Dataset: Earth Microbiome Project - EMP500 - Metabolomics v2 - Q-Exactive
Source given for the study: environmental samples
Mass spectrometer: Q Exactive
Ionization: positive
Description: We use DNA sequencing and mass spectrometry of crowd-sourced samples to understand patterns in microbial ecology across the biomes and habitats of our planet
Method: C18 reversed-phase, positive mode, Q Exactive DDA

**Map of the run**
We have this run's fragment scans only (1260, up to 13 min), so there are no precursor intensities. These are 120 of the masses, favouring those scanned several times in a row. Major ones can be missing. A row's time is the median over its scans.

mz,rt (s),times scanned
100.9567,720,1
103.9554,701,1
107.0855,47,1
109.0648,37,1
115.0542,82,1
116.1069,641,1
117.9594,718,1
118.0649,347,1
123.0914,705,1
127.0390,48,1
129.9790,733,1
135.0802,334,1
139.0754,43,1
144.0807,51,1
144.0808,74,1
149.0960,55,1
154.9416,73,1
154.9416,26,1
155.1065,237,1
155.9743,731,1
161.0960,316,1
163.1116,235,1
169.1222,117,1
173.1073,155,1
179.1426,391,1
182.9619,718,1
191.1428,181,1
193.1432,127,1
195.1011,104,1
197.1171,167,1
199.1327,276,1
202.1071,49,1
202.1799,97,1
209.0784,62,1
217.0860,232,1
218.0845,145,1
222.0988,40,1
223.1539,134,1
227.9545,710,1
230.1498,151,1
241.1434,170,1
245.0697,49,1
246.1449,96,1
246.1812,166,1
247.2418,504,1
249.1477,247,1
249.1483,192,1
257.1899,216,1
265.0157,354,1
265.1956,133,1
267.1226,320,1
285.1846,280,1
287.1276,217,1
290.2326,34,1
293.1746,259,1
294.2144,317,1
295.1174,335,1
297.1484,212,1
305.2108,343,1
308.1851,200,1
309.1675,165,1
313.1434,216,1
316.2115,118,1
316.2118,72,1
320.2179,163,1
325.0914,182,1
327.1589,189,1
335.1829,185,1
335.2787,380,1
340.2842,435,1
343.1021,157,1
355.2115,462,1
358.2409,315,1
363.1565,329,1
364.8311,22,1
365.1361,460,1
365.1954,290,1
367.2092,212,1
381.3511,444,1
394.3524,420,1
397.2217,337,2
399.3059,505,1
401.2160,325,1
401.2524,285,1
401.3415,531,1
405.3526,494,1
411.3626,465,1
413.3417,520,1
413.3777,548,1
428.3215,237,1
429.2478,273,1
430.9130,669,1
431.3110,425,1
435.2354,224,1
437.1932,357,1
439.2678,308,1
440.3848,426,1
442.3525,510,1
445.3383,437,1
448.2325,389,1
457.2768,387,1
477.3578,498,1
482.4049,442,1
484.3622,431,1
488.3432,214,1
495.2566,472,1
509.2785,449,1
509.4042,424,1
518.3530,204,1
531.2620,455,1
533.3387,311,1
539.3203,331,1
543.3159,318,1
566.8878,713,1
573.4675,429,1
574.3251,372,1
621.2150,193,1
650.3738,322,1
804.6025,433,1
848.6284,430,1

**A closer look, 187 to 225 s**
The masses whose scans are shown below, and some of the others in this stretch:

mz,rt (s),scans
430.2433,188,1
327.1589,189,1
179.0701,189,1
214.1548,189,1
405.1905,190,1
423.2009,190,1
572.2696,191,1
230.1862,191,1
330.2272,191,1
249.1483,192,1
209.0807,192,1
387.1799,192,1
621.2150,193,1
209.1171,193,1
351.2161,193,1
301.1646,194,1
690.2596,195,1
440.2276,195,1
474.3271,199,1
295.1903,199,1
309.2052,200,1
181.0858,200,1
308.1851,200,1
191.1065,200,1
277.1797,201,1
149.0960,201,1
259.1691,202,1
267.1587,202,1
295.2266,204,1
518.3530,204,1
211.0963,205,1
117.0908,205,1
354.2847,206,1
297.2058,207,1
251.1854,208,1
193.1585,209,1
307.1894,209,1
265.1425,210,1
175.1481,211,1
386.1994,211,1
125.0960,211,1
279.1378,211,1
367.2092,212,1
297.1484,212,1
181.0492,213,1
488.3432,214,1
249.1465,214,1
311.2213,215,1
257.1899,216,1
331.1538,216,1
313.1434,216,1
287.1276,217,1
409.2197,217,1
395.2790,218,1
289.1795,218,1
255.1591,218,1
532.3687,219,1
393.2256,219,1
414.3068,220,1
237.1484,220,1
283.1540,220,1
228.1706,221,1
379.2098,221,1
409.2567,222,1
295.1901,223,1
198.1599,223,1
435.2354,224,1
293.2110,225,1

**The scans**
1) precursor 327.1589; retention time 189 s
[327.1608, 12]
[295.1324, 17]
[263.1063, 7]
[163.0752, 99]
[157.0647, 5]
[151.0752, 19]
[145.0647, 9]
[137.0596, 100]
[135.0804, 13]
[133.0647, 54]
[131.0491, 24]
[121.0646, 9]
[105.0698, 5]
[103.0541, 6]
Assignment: The ion is C20H23O4+. (p = 1.00).
Annotated peaks:
- m/z 327.1608 C20H23O4+ (precursor)
- m/z 295.1324 C19H19O3+ (CH4O lost)
- m/z 263.1063 C18H15O2+
- m/z 163.0752 C10H11O2+
- m/z 157.0647 C11H9O+
- m/z 151.0752 C9H11O2+
- m/z 145.0647 C10H9O+
- m/z 137.0596 C8H9O2+
- m/z 135.0804 C9H11O+
- m/z 133.0647 C9H9O+
- m/z 131.0491 C9H7O+
- m/z 121.0646 C8H9O+
- m/z 105.0698 C8H9+
- m/z 103.0541 C8H7+

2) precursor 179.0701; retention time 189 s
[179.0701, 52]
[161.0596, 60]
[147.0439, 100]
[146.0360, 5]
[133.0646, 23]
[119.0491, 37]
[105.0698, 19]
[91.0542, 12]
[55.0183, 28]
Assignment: [M+H]+ of Coniferyl aldehyde (C10H10O3); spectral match. COc1cc(C=CC=O)ccc1O.
Annotated peaks:
- m/z 179.0701 C10H11O3+ (precursor)
- m/z 161.0596 C10H9O2+ (H2O lost)
- m/z 147.0439 C9H7O2+ coumaroyl acylium
- m/z 133.0646 C9H9O+ (CH2O2 lost)
- m/z 119.0491 C8H7O+ (C2H4O2 lost)
- m/z 105.0698 C8H9+ (C2H2O3 lost)
- m/z 91.0542 C7H7+ benzyl/tropylium
- m/z 55.0183 C3H3O+

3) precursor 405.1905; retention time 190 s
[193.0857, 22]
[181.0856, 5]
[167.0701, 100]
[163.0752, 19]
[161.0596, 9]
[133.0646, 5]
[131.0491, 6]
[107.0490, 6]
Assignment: The ion is C22H29O7+. (p = 1.00).
Annotated peaks:
- m/z 193.0857 C11H13O3+
- m/z 181.0856 C10H13O3+
- m/z 167.0701 C9H11O3+
- m/z 163.0752 C10H11O2+
- m/z 161.0596 C10H9O2+
- m/z 133.0646 C9H9O+
- m/z 131.0491 C9H7O+
- m/z 107.0490 C7H7O+

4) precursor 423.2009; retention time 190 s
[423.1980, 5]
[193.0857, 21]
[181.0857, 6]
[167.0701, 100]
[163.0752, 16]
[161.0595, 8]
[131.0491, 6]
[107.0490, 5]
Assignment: [M+H]+ of C22H30O8; best candidate, uncertain: 5,5'-Dimethoxysecoisolariciresinol, COc1cc(CC(CO)C(CO)Cc2cc(OC)c(O)c(OC)c2)cc(OC)c1O. (p = 0.56). Likely class: Dibenzylbutane lignans.
Annotated peaks:
- m/z 423.1980 C22H31O8+ (precursor)
- m/z 193.0857 C11H13O3+
- m/z 181.0857 C10H13O3+
- m/z 167.0701 C9H11O3+
- m/z 163.0752 C10H11O2+
- m/z 161.0595 C10H9O2+
- m/z 131.0491 C9H7O+
- m/z 107.0490 C7H7O+
Ranked candidates for C22H30O8 [M+H]+:
- 5,5'-Dimethoxysecoisolariciresinol, COc1cc(CC(CO)C(CO)Cc2cc(OC)c(O)c(OC)c2)cc(OC)c1O 0.56
- COc1cc(CC(O)C(O)CC(O)CCc2cc(OC)c(O)c(OC)c2)ccc1O 0.04
- not listed 0.40

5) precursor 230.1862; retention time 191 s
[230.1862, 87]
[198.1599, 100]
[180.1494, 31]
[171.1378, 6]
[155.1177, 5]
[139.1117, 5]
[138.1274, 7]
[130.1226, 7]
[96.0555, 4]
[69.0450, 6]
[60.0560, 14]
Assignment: The ion is C11H24N3O2+. (p = 0.99).
Annotated peaks:
- m/z 230.1862 C11H24N3O2+ (precursor)
- m/z 198.1599 C10H20N3O+ (CH4O lost)
- m/z 180.1494 C10H18N3+
- m/z 171.1378 C10H19O2+ (CH5N3 lost)
- m/z 155.1177 C8H15N2O+ (C3H9NO lost)
- m/z 139.1117 C9H15O+ (C2H9N3O lost)
- m/z 138.1274 C9H16N+ (C2H8N2O2 lost)
- m/z 130.1226 C7H16NO+
- m/z 96.0555 C4H6N3+
- m/z 69.0450 C3H5N2+

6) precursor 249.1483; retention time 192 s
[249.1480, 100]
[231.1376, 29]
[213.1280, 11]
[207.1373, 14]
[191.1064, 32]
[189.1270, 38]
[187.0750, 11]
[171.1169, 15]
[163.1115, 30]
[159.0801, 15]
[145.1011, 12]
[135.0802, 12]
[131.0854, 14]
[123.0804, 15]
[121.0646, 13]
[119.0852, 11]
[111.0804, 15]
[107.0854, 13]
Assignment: The ion is C15H21O3+. (p = 1.00).
Annotated peaks:
- m/z 249.1480 C15H21O3+ (precursor)
- m/z 231.1376 C15H19O2+ (H2O lost)
- m/z 213.1280 C15H17O+ (2 H2O lost)
- m/z 207.1373 C13H19O2+ (C2H2O lost)
- m/z 191.1064 C12H15O2+ (C3H6O lost)
- m/z 189.1270 C13H17O+ (C2H4O2 lost)
- m/z 187.0750 C12H11O2+
- m/z 171.1169 C13H15+ (C2H6O3 lost)
- m/z 163.1115 C11H15O+ (C4H6O2 lost)
- m/z 159.0801 C11H11O+ (C4H10O2 lost)
- m/z 145.1011 C11H13+
- m/z 135.0802 C9H11O+
- m/z 131.0854 C10H11+
- m/z 123.0804 C8H11O+
- m/z 121.0646 C8H9O+
- m/z 119.0852 C9H11+
- m/z 111.0804 C7H11O+
- m/z 107.0854 C8H11+

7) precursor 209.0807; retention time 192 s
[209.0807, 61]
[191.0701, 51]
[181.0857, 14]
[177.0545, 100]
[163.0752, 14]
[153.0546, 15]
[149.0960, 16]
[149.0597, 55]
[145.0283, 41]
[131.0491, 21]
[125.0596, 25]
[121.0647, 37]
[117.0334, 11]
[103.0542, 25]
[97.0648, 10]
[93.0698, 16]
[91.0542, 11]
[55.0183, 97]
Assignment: Formula C11H12O4, ion [M+H]+. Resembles Sinapaldehyde (COc1cc(C=CC=O)cc(OC)c1O) but not peak for peak; possibly an isomer.
Annotated peaks:
- m/z 209.0807 C11H13O4+ (precursor)
- m/z 191.0701 C11H11O3+ (H2O lost)
- m/z 177.0545 C10H9O3+ (CH4O lost)
- m/z 153.0546 C8H9O3+ (C3H4O lost)
- m/z 149.0597 C9H9O2+ (C2H4O2 lost)
- m/z 145.0283 C9H5O2+
- m/z 131.0491 C9H7O+ (C2H6O3 lost)
- m/z 121.0647 C8H9O+ (C3H4O3 lost)
- m/z 117.0334 C8H5O+ (C3H8O3 lost)
- m/z 103.0542 C8H7+
- m/z 93.0698 C7H9+
- m/z 91.0542 C7H7+
- m/z 55.0183 C3H3O+

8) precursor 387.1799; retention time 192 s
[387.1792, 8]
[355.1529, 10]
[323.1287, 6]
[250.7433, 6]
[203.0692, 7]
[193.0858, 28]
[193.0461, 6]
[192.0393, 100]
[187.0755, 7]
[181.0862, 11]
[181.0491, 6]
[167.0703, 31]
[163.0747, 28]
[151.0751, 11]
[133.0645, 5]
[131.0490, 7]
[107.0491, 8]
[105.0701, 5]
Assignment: Best ion formula, uncertain: C22H27O6+. (p = 0.63).
Annotated peaks:
- m/z 387.1792 C22H27O6+ (precursor)
- m/z 355.1529 C21H23O5+ (CH4O lost)
- m/z 323.1287 C20H19O4+
- m/z 203.0692 C12H11O3+
- m/z 193.0858 C11H13O3+
- m/z 187.0755 C12H11O2+
- m/z 181.0862 C10H13O3+
- m/z 181.0491 C9H9O4+
- m/z 167.0703 C9H11O3+
- m/z 163.0747 C10H11O2+
- m/z 151.0751 C9H11O2+
- m/z 133.0645 C9H9O+
- m/z 131.0490 C9H7O+
- m/z 107.0491 C7H7O+
- m/z 105.0701 C8H9+

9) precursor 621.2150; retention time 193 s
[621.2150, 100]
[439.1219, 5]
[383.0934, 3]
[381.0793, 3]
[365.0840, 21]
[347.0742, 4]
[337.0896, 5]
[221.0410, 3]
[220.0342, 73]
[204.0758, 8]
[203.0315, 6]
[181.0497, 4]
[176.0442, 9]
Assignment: Ion C28H38NaO14+, likely [M+Na]+ of C28H38O14; structure open. (p = 0.98).
Annotated peaks:
- m/z 621.2150 C28H38NaO14+ (precursor)
- m/z 381.0793 C15H18NaO10+
- m/z 365.0840 C15H18NaO9+
- m/z 347.0742 C15H16NaO8+
- m/z 337.0896 C14H18NaO8+
- m/z 221.0410 C9H10NaO5+
- m/z 220.0342 C9H9NaO5+•
- m/z 204.0758 C10H13NaO3+•
- m/z 203.0315 C9H8NaO4+
- m/z 181.0497 C9H9O4+
- m/z 176.0442 C8H9NaO3+•

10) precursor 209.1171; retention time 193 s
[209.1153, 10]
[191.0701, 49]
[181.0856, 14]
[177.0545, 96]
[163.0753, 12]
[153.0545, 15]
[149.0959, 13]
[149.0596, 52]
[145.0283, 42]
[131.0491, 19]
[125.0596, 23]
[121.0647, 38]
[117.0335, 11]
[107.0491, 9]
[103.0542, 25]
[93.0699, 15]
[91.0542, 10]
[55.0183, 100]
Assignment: The ion is C12H17O3+. (p = 0.99).
Annotated peaks:
- m/z 209.1153 C12H17O3+ (precursor)
- m/z 181.0856 C10H13O3+ (C2H4 lost)
- m/z 163.0753 C10H11O2+ (C2H6O lost)
- m/z 153.0545 C8H9O3+ (C4H8 lost)
- m/z 149.0959 C10H13O+ (C2H4O2 lost)
- m/z 149.0596 C9H9O2+ (C3H8O lost)
- m/z 131.0491 C9H7O+
- m/z 125.0596 C7H9O2+ (C5H8O lost)
- m/z 121.0647 C8H9O+ (C4H8O2 lost)
- m/z 107.0491 C7H7O+
- m/z 103.0542 C8H7+
- m/z 93.0699 C7H9+
- m/z 91.0542 C7H7+
- m/z 55.0183 C3H3O+

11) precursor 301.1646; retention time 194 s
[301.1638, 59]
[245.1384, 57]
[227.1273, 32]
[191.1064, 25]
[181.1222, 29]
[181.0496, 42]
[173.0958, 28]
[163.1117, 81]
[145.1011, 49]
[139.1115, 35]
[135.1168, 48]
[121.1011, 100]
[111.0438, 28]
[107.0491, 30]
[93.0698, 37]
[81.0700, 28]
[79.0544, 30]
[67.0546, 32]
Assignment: The ion is C15H25O6+. (p = 0.99).
Annotated peaks:
- m/z 301.1638 C15H25O6+ (precursor)
- m/z 245.1384 C12H21O5+ (C3H4O lost)
- m/z 227.1273 C12H19O4+ (C3H6O2 lost)
- m/z 191.1064 C12H15O2+
- m/z 181.1222 C11H17O2+
- m/z 173.0958 C12H13O+
- m/z 163.1117 C11H15O+
- m/z 145.1011 C11H13+
- m/z 139.1115 C9H15O+
- m/z 135.1168 C10H15+
- m/z 121.1011 C9H13+
- m/z 111.0438 C6H7O2+
- m/z 107.0491 C7H7O+
- m/z 93.0698 C7H9+
- m/z 81.0700 C6H9+
- m/z 79.0544 C6H7+
- m/z 67.0546 C5H7+

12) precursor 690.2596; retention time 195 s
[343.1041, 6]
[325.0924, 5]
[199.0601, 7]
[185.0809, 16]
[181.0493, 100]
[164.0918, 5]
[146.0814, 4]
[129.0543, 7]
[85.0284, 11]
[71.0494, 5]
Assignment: Ion C30H44NO17+, likely [M+NH4]+ of C30H40O17; structure open. (p = 0.99). Likely class: Tannins.
Annotated peaks:
- m/z 325.0924 C15H17O8+
- m/z 199.0601 C9H11O5+
- m/z 185.0809 C9H13O4+
- m/z 181.0493 C9H9O4+
- m/z 164.0918 C6H14NO4+
- m/z 129.0543 C6H9O3+
- m/z 85.0284 C4H5O2+
- m/z 71.0494 C4H7O+
Ranked candidates for C30H40O17 [M+NH4]+:
- COc1cc(OC)c(OC2OC(COC(=O)c3cc(OC)c(OC4OC(C)C(O)C(O)C4O)c(OC)c3)C(O)C(O)C2O)c(OC)c1 (in silico) 0.07
- COc1cc(OC2OC(COC(=O)c3cc(OC)c(OC4OC(C)C(O)C(O)C4O)c(OC)c3)C(O)C(O)C2O)cc(OC)c1OC (in silico) 0.06
- not listed 0.87

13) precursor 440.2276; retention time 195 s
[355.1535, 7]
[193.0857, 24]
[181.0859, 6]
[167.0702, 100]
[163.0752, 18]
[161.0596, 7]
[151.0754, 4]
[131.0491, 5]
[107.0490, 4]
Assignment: [M+NH4]+ of C22H30O8; best candidate, uncertain: 5,5'-Dimethoxysecoisolariciresinol, COc1cc(CC(CO)C(CO)Cc2cc(OC)c(O)c(OC)c2)cc(OC)c1O. (p = 0.54).
Annotated peaks:
- m/z 355.1535 C21H23O5+
- m/z 193.0857 C11H13O3+
- m/z 181.0859 C10H13O3+
- m/z 167.0702 C9H11O3+
- m/z 163.0752 C10H11O2+
- m/z 161.0596 C10H9O2+
- m/z 151.0754 C9H11O2+
- m/z 131.0491 C9H7O+
- m/z 107.0490 C7H7O+
Ranked candidates for C22H30O8 [M+NH4]+:
- 5,5'-Dimethoxysecoisolariciresinol, COc1cc(CC(CO)C(CO)Cc2cc(OC)c(O)c(OC)c2)cc(OC)c1O 0.54
- not listed 0.46

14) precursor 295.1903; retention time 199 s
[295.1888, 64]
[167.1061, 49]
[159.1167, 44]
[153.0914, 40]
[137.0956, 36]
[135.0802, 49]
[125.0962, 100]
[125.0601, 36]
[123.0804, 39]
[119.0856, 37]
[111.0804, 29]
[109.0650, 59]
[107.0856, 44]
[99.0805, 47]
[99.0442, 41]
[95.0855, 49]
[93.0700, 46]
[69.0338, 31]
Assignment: Ion C17H27O4+, likely [M+H]+ of C17H26O4; structure open. (p = 0.82).
Annotated peaks:
- m/z 295.1888 C17H27O4+ (precursor)
- m/z 167.1061 C10H15O2+
- m/z 159.1167 C12H15+
- m/z 153.0914 C9H13O2+
- m/z 137.0956 C9H13O+
- m/z 135.0802 C9H11O+
- m/z 125.0962 C8H13O+
- m/z 125.0601 C7H9O2+
- m/z 123.0804 C8H11O+
- m/z 119.0856 C9H11+
- m/z 111.0804 C7H11O+
- m/z 109.0650 C7H9O+
- m/z 107.0856 C8H11+
- m/z 99.0805 C6H11O+
- m/z 99.0442 C5H7O2+
- m/z 95.0855 C7H11+
- m/z 93.0700 C7H9+
- m/z 69.0338 C4H5O+

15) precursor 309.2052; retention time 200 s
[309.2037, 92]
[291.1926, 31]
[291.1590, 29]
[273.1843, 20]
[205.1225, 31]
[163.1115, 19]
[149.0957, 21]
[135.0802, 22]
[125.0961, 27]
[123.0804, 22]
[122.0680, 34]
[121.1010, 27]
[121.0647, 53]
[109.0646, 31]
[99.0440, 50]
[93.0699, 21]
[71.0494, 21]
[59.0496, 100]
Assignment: The ion is C18H29O4+. (p = 0.99).
Annotated peaks:
- m/z 309.2037 C18H29O4+ (precursor)
- m/z 273.1843 C18H25O2+ (2 H2O lost)
- m/z 205.1225 C13H17O2+
- m/z 163.1115 C11H15O+
- m/z 149.0957 C10H13O+
- m/z 135.0802 C9H11O+
- m/z 125.0961 C8H13O+
- m/z 123.0804 C8H11O+
- m/z 121.1010 C9H13+
- m/z 121.0647 C8H9O+
- m/z 109.0646 C7H9O+
- m/z 99.0440 C5H7O2+
- m/z 93.0699 C7H9+
- m/z 71.0494 C4H7O+
- m/z 59.0496 C3H7O+

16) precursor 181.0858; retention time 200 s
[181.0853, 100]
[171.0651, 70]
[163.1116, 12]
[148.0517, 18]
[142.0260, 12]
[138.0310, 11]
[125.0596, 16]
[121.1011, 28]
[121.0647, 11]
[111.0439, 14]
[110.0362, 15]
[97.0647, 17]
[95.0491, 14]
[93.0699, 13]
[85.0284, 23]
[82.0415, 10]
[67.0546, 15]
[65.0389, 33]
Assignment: The ion is C10H13O3+. (p = 1.00).
Annotated peaks:
- m/z 181.0853 C10H13O3+ (precursor)
- m/z 148.0517 C9H8O2+•
- m/z 138.0310 C7H6O3+•
- m/z 125.0596 C7H9O2+ (C3H4O lost)
- m/z 121.0647 C8H9O+ (C2H4O2 lost)
- m/z 111.0439 C6H7O2+ (C4H6O lost)
- m/z 110.0362 C6H6O2+•
- m/z 97.0647 C6H9O+ (C4H4O2 lost)
- m/z 95.0491 C6H7O+ (C4H6O2 lost)
- m/z 93.0699 C7H9+ (C3H4O3 lost)
- m/z 85.0284 C4H5O2+ (C6H8O lost)
- m/z 67.0546 C5H7+
- m/z 65.0389 C5H5+

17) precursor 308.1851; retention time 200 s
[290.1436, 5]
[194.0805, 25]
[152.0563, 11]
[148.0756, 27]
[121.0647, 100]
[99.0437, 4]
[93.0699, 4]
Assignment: Ion C17H26NO4+, likely [M+H]+ of C17H25NO4; structure open. (p = 0.96).
Annotated peaks:
- m/z 194.0805 C10H12NO3+
- m/z 148.0756 C9H10NO+
- m/z 121.0647 C8H9O+
- m/z 99.0437 C5H7O2+
- m/z 93.0699 C7H9+
Ranked candidates for C17H25NO4 [M+H]+:
- CCCCCC(=O)CC(NCCc1ccc(O)cc1)C(=O)O (in silico) 0.17
- not listed 0.83

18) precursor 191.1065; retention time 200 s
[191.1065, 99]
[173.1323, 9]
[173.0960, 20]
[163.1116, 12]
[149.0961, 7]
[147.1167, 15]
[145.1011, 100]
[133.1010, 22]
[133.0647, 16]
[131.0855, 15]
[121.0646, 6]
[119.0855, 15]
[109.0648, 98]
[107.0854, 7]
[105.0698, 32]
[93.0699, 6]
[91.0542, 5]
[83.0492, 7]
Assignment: The ion is C12H15O2+. (p = 1.00).
Annotated peaks:
- m/z 191.1065 C12H15O2+ (precursor)
- m/z 173.0960 C12H13O+ (H2O lost)
- m/z 163.1116 C11H15O+ (CO lost)
- m/z 149.0961 C10H13O+ (C2H2O lost)
- m/z 147.1167 C11H15+ (CO2 lost)
- m/z 145.1011 C11H13+ (CH2O2 lost)
- m/z 133.1010 C10H13+ (C2H2O2 lost)
- m/z 133.0647 C9H9O+ (C3H6O lost)
- m/z 131.0855 C10H11+ (C2H4O2 lost)
- m/z 121.0646 C8H9O+ (C4H6O lost)
- m/z 119.0855 C9H11+ (C3H4O2 lost)
- m/z 109.0648 C7H9O+ (C5H6O lost)
- m/z 107.0854 C8H11+ (C4H4O2 lost)
- m/z 105.0698 C8H9+ (C4H6O2 lost)
- m/z 93.0699 C7H9+ (C5H6O2 lost)
- m/z 91.0542 C7H7+
- m/z 83.0492 C5H7O+

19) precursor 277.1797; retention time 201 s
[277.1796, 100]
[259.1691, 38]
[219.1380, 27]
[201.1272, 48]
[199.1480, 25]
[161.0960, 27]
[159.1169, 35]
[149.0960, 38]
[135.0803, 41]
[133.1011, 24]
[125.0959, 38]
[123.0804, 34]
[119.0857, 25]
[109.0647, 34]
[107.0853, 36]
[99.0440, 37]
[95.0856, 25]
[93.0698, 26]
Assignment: Comes out with scan 14, and the two masses fit one molecule, C17H26O4, as [M+H]+ there and [M+H-H2O]+ here. So this ion is probably C17H25O3+.
Annotated peaks:
- m/z 277.1796 C17H25O3+ (precursor)
- m/z 259.1691 C17H23O2+ (H2O lost)
- m/z 219.1380 C14H19O2+ (C3H6O lost)
- m/z 201.1272 C14H17O+ (C3H8O2 lost)
- m/z 159.1169 C12H15+
- m/z 149.0960 C10H13O+
- m/z 135.0803 C9H11O+
- m/z 133.1011 C10H13+
- m/z 125.0959 C8H13O+
- m/z 123.0804 C8H11O+
- m/z 119.0857 C9H11+
- m/z 109.0647 C7H9O+
- m/z 107.0853 C8H11+
- m/z 99.0440 C5H7O2+
- m/z 95.0856 C7H11+
- m/z 93.0698 C7H9+

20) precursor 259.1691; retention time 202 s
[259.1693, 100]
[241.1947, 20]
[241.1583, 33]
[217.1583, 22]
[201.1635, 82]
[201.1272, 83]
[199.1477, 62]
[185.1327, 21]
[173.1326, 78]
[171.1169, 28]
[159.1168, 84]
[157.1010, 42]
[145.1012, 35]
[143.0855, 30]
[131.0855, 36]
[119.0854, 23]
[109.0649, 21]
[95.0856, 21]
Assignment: Appears at about the same time as scan 14, and the two masses fit one molecule, C17H26O4, as [M+H]+ there and [M+H-2H2O]+ here. So this ion is probably C17H23O2+.
Annotated peaks:
- m/z 259.1693 C17H23O2+ (precursor)
- m/z 241.1583 C17H21O+ (H2O lost)
- m/z 217.1583 C15H21O+ (C2H2O lost)
- m/z 201.1635 C15H21+ (C2H2O2 lost)
- m/z 201.1272 C14H17O+ (C3H6O lost)
- m/z 199.1477 C15H19+ (C2H4O2 lost)
- m/z 185.1327 C14H17+ (C3H6O2 lost)
- m/z 173.1326 C13H17+ (C4H6O2 lost)
- m/z 171.1169 C13H15+ (C4H8O2 lost)
- m/z 159.1168 C12H15+
- m/z 157.1010 C12H13+
- m/z 145.1012 C11H13+
- m/z 143.0855 C11H11+
- m/z 131.0855 C10H11+
- m/z 119.0854 C9H11+
- m/z 109.0649 C7H9O+
- m/z 95.0856 C7H11+

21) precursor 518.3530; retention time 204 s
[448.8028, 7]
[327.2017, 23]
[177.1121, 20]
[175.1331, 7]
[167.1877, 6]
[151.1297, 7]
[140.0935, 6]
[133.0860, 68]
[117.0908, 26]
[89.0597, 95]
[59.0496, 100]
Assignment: Ion C23H52NO11+, likely [M+NH4]+ of C23H48O11; structure open. (p = 0.95).
Annotated peaks:
- m/z 327.2017 C14H31O8+
- m/z 177.1121 C8H17O4+
- m/z 175.1331 C9H19O3+
- m/z 133.0860 C6H13O3+
- m/z 117.0908 C6H13O2+
- m/z 89.0597 C4H9O2+
- m/z 59.0496 C3H7O+
Ranked candidates for C23H48O11 [M+NH4]+:
- CC(CO)OCC(C)OCC(C)OCCOCCOCCOCCOCCOCCOCCO (in silico) 0.16
- not listed 0.84

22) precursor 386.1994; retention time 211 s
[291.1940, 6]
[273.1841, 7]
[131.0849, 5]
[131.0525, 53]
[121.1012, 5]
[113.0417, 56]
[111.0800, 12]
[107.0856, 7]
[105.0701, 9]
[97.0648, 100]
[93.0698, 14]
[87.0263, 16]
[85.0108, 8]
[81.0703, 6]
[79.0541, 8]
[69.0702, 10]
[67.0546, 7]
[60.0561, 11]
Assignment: Best ion formula, uncertain: C19H32NO5S+. (p = 0.83).
Annotated peaks:
- m/z 273.1841 C18H25O2+
- m/z 131.0849 C10H11+
- m/z 131.0525 C6H11OS+
- m/z 121.1012 C9H13+
- m/z 113.0417 C6H9S+
- m/z 111.0800 C7H11O+
- m/z 107.0856 C8H11+
- m/z 105.0701 C8H9+
- m/z 97.0648 C6H9O+
- m/z 93.0698 C7H9+
- m/z 87.0263 C4H7S+
- m/z 85.0108 C4H5S+
- m/z 81.0703 C6H9+
- m/z 79.0541 C6H7+
- m/z 69.0702 C5H9+
- m/z 67.0546 C5H7+

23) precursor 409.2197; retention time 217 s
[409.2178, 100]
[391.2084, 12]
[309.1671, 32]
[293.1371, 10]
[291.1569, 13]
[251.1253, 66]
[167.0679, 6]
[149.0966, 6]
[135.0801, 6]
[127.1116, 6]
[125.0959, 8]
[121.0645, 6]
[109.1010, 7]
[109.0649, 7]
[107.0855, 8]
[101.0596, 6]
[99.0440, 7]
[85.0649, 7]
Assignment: Ion C20H34NaO7+, likely [M+Na]+ of C20H34O7; structure open. (p = 0.91).
Annotated peaks:
- m/z 409.2178 C20H34NaO7+ (precursor)
- m/z 391.2084 C20H32NaO6+ (H2O lost)
- m/z 309.1671 C15H26NaO5+
- m/z 291.1569 C15H24NaO4+
- m/z 251.1253 C12H20NaO4+
- m/z 167.0679 C7H12NaO3+
- m/z 149.0966 C10H13O+
- m/z 135.0801 C9H11O+
- m/z 127.1116 C8H15O+
- m/z 125.0959 C8H13O+
- m/z 121.0645 C8H9O+
- m/z 109.1010 C8H13+
- m/z 109.0649 C7H9O+
- m/z 107.0855 C8H11+
- m/z 101.0596 C5H9O2+
- m/z 99.0440 C5H7O2+
- m/z 85.0649 C5H9O+
Ranked candidates for C20H34O7 [M+Na]+:
- oleandolide, CC1CC2(CO2)C(=O)C(C)C(O)C(C)C(C)OC(=O)C(C)C(O)C(C)C1O 0.12
- CCC1OC(=O)C(C)C(O)C(C)C(O)C(C)=CC(C)C(=O)CC(O)C1(C)O 0.03
- not listed 0.85

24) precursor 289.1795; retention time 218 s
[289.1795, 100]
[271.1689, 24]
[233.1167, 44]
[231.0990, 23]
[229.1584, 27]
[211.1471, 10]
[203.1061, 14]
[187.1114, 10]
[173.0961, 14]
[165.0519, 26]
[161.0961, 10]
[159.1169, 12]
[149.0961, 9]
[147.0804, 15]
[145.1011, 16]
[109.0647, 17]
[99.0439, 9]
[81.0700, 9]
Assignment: The ion is C18H25O3+. (p = 0.99).
Annotated peaks:
- m/z 289.1795 C18H25O3+ (precursor)
- m/z 271.1689 C18H23O2+ (H2O lost)
- m/z 233.1167 C14H17O3+ (C4H8 lost)
- m/z 229.1584 C16H21O+ (C2H4O2 lost)
- m/z 211.1471 C16H19+ (C2H6O3 lost)
- m/z 203.1061 C13H15O2+ (C5H10O lost)
- m/z 187.1114 C13H15O+
- m/z 173.0961 C12H13O+
- m/z 161.0961 C11H13O+
- m/z 159.1169 C12H15+
- m/z 149.0961 C10H13O+
- m/z 147.0804 C10H11O+
- m/z 145.1011 C11H13+
- m/z 109.0647 C7H9O+
- m/z 99.0439 C5H7O2+
- m/z 81.0700 C6H9+

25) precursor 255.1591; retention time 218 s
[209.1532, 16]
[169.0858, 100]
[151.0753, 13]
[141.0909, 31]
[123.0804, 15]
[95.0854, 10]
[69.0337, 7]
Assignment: The ion is C14H23O4+. (p = 1.00).
Annotated peaks:
- m/z 209.1532 C13H21O2+ (CH2O2 lost)
- m/z 169.0858 C9H13O3+ (C5H10O lost)
- m/z 151.0753 C9H11O2+
- m/z 141.0909 C8H13O2+
- m/z 123.0804 C8H11O+
- m/z 95.0854 C7H11+
- m/z 69.0337 C4H5O+

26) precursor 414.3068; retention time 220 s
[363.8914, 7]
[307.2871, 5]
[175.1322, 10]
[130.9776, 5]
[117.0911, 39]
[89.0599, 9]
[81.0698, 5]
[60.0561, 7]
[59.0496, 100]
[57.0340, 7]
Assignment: Small ions: 117.0911 C6H13O2+, 89.0599 C4H9O2+, 81.0698 C6H9+, 59.0496 C3H7O+. No confident formula. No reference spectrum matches.

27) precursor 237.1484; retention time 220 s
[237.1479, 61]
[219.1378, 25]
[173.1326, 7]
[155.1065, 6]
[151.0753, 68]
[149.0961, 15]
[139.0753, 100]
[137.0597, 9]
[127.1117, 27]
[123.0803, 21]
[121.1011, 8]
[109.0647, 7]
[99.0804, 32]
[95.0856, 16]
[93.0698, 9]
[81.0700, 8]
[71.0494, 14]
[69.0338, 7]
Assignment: The ion is C14H21O3+. (p = 1.00).
Annotated peaks:
- m/z 237.1479 C14H21O3+ (precursor)
- m/z 219.1378 C14H19O2+ (H2O lost)
- m/z 173.1326 C13H17+ (CH2O2 + H2O lost)
- m/z 155.1065 C9H15O2+ (C5H6O lost)
- m/z 151.0753 C9H11O2+ (C5H10O lost)
- m/z 149.0961 C10H13O+ (C4H8O2 lost)
- m/z 139.0753 C8H11O2+ (C6H10O lost)
- m/z 137.0597 C8H9O2+
- m/z 127.1117 C8H15O+
- m/z 123.0803 C8H11O+
- m/z 121.1011 C9H13+
- m/z 109.0647 C7H9O+
- m/z 99.0804 C6H11O+
- m/z 95.0856 C7H11+
- m/z 93.0698 C7H9+
- m/z 81.0700 C6H9+
- m/z 71.0494 C4H7O+
- m/z 69.0338 C4H5O+

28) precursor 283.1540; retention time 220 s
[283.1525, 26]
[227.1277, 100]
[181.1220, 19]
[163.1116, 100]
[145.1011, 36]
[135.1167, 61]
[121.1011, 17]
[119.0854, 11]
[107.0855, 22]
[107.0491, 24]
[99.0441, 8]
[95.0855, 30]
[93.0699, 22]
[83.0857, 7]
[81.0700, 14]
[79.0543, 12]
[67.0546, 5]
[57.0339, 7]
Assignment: The ion is C15H23O5+. (p = 1.00).
Annotated peaks:
- m/z 283.1525 C15H23O5+ (precursor)
- m/z 227.1277 C12H19O4+ (C3H4O lost)
- m/z 181.1220 C11H17O2+
- m/z 163.1116 C11H15O+
- m/z 145.1011 C11H13+
- m/z 135.1167 C10H15+
- m/z 121.1011 C9H13+
- m/z 119.0854 C9H11+
- m/z 107.0855 C8H11+
- m/z 107.0491 C7H7O+
- m/z 99.0441 C5H7O2+
- m/z 95.0855 C7H11+
- m/z 93.0699 C7H9+
- m/z 83.0857 C6H11+
- m/z 81.0700 C6H9+
- m/z 79.0543 C6H7+
- m/z 67.0546 C5H7+
- m/z 57.0339 C3H5O+

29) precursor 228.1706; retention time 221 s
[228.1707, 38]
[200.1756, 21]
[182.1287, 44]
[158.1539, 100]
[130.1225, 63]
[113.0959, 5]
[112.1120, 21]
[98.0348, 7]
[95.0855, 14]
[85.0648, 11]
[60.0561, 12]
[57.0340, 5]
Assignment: The ion is C11H22N3O2+. Another ion of the same compound would help confirm this. (p = 0.94).
Annotated peaks:
- m/z 228.1707 C11H22N3O2+ (precursor)
- m/z 200.1756 C10H22N3O+ (CO lost)
- m/z 182.1287 C9H16N3O+ (C2H6O lost)
- m/z 158.1539 C9H20NO+ (C2H2N2O lost)
- m/z 130.1225 C7H16NO+ (C4H6N2O lost)
- m/z 113.0959 C7H13O+
- m/z 112.1120 C7H14N+
- m/z 98.0348 C3H4N3O+
- m/z 95.0855 C7H11+
- m/z 85.0648 C5H9O+
- m/z 57.0340 C3H5O+

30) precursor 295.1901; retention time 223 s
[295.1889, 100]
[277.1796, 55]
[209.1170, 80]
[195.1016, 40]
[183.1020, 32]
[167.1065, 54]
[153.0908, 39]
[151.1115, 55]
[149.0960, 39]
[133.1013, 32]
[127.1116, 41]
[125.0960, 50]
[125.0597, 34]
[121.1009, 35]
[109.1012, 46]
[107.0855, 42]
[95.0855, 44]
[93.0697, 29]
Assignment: The ion is C17H27O4+. (p = 0.99).
Annotated peaks:
- m/z 295.1889 C17H27O4+ (precursor)
- m/z 277.1796 C17H25O3+ (H2O lost)
- m/z 209.1170 C12H17O3+ (C5H10O lost)
- m/z 195.1016 C11H15O3+
- m/z 183.1020 C10H15O3+
- m/z 167.1065 C10H15O2+
- m/z 153.0908 C9H13O2+
- m/z 151.1115 C10H15O+
- m/z 149.0960 C10H13O+
- m/z 133.1013 C10H13+
- m/z 127.1116 C8H15O+
- m/z 125.0960 C8H13O+
- m/z 125.0597 C7H9O2+
- m/z 121.1009 C9H13+
- m/z 109.1012 C8H13+
- m/z 107.0855 C8H11+
- m/z 95.0855 C7H11+
- m/z 93.0697 C7H9+

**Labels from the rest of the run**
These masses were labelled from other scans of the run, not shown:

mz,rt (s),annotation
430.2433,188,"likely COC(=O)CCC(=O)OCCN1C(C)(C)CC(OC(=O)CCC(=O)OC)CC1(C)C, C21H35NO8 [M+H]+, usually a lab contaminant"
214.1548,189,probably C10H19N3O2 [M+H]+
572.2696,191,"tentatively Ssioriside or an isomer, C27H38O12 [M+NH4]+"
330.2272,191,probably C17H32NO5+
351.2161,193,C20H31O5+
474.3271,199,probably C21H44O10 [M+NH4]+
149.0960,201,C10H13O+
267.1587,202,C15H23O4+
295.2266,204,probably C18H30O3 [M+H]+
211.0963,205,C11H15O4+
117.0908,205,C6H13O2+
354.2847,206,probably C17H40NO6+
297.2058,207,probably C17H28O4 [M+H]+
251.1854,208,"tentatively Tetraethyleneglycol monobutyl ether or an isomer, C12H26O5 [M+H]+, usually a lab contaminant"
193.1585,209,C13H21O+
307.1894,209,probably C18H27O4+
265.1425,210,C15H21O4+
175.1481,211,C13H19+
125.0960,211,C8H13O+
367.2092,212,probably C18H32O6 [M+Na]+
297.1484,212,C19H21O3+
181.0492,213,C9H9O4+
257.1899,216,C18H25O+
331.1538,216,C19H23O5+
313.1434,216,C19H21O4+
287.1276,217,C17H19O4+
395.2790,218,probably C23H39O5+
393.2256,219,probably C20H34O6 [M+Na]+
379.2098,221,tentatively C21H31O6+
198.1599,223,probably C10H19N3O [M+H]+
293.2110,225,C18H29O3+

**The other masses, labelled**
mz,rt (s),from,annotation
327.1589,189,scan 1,C20H23O4+
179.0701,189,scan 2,"putatively Coniferyl aldehyde, C10H10O3 [M+H]+"
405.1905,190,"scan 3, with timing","probably [M+H-H2O]+ of the molecule that gives 423.2009 (tentatively 5,5'-Dimethoxysecoisolariciresinol)"
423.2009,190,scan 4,"tentatively 5,5'-Dimethoxysecoisolariciresinol, C22H30O8 [M+H]+"
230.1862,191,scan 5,C11H24N3O2+
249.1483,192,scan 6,C15H21O3+
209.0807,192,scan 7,"tentatively Sinapaldehyde or an isomer, C11H12O4 [M+H]+"
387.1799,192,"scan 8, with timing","probably [M+H-2H2O]+ of the molecule that gives 440.2276 (tentatively 5,5'-Dimethoxysecoisolariciresinol)"
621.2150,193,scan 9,probably C28H38O14 [M+Na]+
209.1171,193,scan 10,C12H17O3+
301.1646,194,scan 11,C15H25O6+
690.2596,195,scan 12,probably C30H40O17 [M+NH4]+
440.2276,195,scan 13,"tentatively 5,5'-Dimethoxysecoisolariciresinol, C22H30O8 [M+NH4]+"
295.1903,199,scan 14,probably C17H26O4 [M+H]+
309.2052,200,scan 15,C18H29O4+
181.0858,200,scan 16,C10H13O3+
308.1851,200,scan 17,probably C17H25NO4 [M+H]+
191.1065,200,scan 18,C12H15O2+
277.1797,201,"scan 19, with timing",probably [M+H-H2O]+ of the molecule that gives 295.1903 (C17H26O4)
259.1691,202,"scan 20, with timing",probably [M+H-2H2O]+ of the molecule that gives 295.1903 (C17H26O4)
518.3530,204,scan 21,probably C23H48O11 [M+NH4]+
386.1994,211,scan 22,tentatively C19H32NO5S+
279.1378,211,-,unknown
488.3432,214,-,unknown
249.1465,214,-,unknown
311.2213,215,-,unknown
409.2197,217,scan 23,probably C20H34O7 [M+Na]+
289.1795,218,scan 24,C18H25O3+
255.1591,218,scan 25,C14H23O4+
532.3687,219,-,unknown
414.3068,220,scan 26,unknown
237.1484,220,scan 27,C14H21O3+
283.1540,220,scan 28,C15H23O5+
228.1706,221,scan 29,probably C11H22N3O2+
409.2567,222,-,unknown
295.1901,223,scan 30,C17H27O4+
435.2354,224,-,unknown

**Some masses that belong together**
- At 190 s, 2 masses probably come from one molecule, tentatively 5,5'-Dimethoxysecoisolariciresinol (C22H30O8): 423.2009 [M+H]+ and 405.1905 [M+H-H2O]+.
- At 195 s, 2 masses probably come from one molecule, tentatively 5,5'-Dimethoxysecoisolariciresinol (C22H30O8): 440.2276 [M+NH4]+ and 387.1799 [M+H-2H2O]+.
- At 199 s, 3 masses probably come from one molecule, C17H26O4: 295.1903 [M+H]+, 277.1797 [M+H-H2O]+ and 259.1691 [M+H-2H2O]+.